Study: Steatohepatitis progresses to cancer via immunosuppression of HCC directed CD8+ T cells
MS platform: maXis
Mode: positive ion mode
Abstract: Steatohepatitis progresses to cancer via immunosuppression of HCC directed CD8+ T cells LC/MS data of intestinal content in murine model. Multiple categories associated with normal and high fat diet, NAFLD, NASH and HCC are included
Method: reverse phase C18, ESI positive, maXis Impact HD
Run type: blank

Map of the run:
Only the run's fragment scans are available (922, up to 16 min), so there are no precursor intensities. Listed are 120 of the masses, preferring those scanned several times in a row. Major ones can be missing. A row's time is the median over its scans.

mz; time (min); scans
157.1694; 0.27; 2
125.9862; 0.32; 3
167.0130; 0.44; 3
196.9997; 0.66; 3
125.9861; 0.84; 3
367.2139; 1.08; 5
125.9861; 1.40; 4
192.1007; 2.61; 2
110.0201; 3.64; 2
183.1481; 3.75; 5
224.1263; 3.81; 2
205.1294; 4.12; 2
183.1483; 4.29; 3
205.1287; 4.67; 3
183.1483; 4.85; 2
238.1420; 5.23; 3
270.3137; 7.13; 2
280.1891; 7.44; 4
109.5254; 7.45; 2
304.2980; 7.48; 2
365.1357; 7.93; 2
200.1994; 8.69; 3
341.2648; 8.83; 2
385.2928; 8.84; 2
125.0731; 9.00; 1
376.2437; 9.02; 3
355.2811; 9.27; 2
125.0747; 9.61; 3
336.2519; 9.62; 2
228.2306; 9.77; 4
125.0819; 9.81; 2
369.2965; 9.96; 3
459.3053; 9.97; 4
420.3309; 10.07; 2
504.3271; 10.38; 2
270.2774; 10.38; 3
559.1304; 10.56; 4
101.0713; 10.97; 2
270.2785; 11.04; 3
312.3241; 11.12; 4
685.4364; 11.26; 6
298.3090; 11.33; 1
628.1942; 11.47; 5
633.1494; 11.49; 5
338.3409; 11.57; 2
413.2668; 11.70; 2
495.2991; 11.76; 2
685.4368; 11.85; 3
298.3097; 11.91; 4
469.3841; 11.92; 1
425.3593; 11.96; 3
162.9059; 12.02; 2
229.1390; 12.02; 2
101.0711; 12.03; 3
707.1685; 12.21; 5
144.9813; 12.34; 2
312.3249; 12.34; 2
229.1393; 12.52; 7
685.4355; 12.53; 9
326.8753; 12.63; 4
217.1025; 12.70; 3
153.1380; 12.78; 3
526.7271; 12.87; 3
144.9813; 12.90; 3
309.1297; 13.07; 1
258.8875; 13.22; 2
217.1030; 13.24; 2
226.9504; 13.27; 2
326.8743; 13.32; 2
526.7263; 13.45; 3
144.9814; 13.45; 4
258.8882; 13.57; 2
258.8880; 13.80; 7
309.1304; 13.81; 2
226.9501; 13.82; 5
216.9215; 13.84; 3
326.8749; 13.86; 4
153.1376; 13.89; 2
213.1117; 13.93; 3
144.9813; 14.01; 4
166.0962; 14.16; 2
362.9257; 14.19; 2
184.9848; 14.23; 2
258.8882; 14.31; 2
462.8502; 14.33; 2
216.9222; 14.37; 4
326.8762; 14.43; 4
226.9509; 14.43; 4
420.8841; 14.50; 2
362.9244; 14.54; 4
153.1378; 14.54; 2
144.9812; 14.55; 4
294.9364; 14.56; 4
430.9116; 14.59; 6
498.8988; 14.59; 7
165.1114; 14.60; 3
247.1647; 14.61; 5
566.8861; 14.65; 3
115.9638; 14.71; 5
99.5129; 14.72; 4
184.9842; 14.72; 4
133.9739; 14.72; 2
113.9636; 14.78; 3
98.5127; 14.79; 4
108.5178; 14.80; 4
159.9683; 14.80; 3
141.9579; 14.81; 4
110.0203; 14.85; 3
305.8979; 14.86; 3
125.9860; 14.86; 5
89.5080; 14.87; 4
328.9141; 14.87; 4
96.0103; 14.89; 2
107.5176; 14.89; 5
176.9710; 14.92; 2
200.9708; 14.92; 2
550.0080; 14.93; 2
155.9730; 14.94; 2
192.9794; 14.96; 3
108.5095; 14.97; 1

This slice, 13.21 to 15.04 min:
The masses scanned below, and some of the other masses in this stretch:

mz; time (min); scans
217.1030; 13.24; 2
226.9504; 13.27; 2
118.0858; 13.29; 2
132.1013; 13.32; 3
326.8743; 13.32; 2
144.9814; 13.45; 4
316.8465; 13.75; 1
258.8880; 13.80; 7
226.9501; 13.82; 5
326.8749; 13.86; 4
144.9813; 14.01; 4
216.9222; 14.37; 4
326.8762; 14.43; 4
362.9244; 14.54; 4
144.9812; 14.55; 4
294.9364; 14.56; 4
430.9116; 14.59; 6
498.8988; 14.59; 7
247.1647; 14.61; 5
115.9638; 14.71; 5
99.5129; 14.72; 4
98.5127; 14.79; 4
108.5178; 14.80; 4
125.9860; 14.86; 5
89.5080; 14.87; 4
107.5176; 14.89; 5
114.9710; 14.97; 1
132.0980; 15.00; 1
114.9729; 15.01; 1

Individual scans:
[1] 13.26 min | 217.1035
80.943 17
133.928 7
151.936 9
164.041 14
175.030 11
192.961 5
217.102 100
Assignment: Likely inorganic or metal-containing ion. A better scan would help confirm this. Estimated probability 0.77.

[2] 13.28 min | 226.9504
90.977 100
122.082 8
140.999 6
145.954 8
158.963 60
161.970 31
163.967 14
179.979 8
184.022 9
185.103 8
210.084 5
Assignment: Likely salt cluster ion. Estimated probability 0.80.

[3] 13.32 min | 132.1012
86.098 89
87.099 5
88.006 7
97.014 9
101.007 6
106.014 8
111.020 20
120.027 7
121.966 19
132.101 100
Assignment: Composition C6H14NO2+; not identified further. A better scan would help confirm this.

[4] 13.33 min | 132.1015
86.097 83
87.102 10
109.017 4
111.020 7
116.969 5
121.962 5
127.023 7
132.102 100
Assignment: Tentatively Leucine, CC(C)CC(N)C(=O)O or a related isomer (C6H13NO2, [M+H]+). Estimated probability 0.59. Likely class: Carboxylic acids and derivatives. A better scan would help confirm this.
Assigned peaks: 86.097 C5H12N+ (loss of CH2O2) | 132.102 C6H14NO2+ precursor

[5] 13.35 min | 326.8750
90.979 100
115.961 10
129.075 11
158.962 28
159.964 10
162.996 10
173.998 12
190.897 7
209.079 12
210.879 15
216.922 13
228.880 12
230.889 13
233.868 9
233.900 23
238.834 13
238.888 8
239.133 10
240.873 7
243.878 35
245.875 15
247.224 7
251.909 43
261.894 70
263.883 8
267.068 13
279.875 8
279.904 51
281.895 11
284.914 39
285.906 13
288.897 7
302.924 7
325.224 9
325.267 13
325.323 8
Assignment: Ion formula probably C8H4Cl4NaO4+.

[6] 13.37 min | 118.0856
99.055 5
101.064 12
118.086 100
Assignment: Ion formula probably C5H12NO2+. A better scan would help confirm this.

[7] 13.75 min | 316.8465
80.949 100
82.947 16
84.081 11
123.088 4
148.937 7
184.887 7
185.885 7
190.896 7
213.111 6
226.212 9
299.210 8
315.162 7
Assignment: Likely inorganic or metal-containing ion. Estimated probability 0.80.

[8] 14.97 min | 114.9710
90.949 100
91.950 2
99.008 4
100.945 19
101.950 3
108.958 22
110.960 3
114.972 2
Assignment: Likely inorganic or metal-containing ion. Estimated probability 0.80.

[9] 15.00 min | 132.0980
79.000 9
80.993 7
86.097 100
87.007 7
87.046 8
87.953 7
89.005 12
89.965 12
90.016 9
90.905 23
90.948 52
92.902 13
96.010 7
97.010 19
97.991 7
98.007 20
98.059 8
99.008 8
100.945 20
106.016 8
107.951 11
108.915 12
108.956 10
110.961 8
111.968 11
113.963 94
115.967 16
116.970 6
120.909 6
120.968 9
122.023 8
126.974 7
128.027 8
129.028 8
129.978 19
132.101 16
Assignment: Formula: undetermined. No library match.

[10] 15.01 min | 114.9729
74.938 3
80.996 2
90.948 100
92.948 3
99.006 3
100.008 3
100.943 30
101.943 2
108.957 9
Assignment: Likely inorganic or metal-containing ion. Estimated probability 0.80.

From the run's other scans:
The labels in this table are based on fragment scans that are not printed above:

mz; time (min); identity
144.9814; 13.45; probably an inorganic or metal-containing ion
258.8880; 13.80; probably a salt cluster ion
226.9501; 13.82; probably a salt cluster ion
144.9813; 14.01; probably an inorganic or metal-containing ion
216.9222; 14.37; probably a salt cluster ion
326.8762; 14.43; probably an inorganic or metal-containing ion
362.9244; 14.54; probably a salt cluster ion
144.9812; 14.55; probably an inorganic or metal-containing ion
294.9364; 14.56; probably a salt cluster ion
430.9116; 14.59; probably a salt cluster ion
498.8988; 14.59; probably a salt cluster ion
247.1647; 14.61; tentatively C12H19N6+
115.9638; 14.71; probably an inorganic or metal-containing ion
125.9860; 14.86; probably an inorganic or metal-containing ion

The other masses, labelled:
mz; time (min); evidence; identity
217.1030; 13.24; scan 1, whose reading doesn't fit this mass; no label
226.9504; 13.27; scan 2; probably a salt cluster ion
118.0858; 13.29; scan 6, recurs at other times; tentatively C5H12NO2+ (perhaps background, or a peak's tail)
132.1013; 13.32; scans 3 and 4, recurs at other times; tentatively Leucine or an isomer, C6H13NO2 [M+H]+ (perhaps background, or a peak's tail)
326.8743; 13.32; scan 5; tentatively C8H4Cl4NaO4+
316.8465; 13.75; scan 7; probably an inorganic or metal-containing ion
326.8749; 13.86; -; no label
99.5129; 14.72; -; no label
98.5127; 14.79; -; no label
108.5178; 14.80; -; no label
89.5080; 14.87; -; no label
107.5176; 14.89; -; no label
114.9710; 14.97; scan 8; probably an inorganic or metal-containing ion
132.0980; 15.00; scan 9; no label
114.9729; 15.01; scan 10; probably an inorganic or metal-containing ion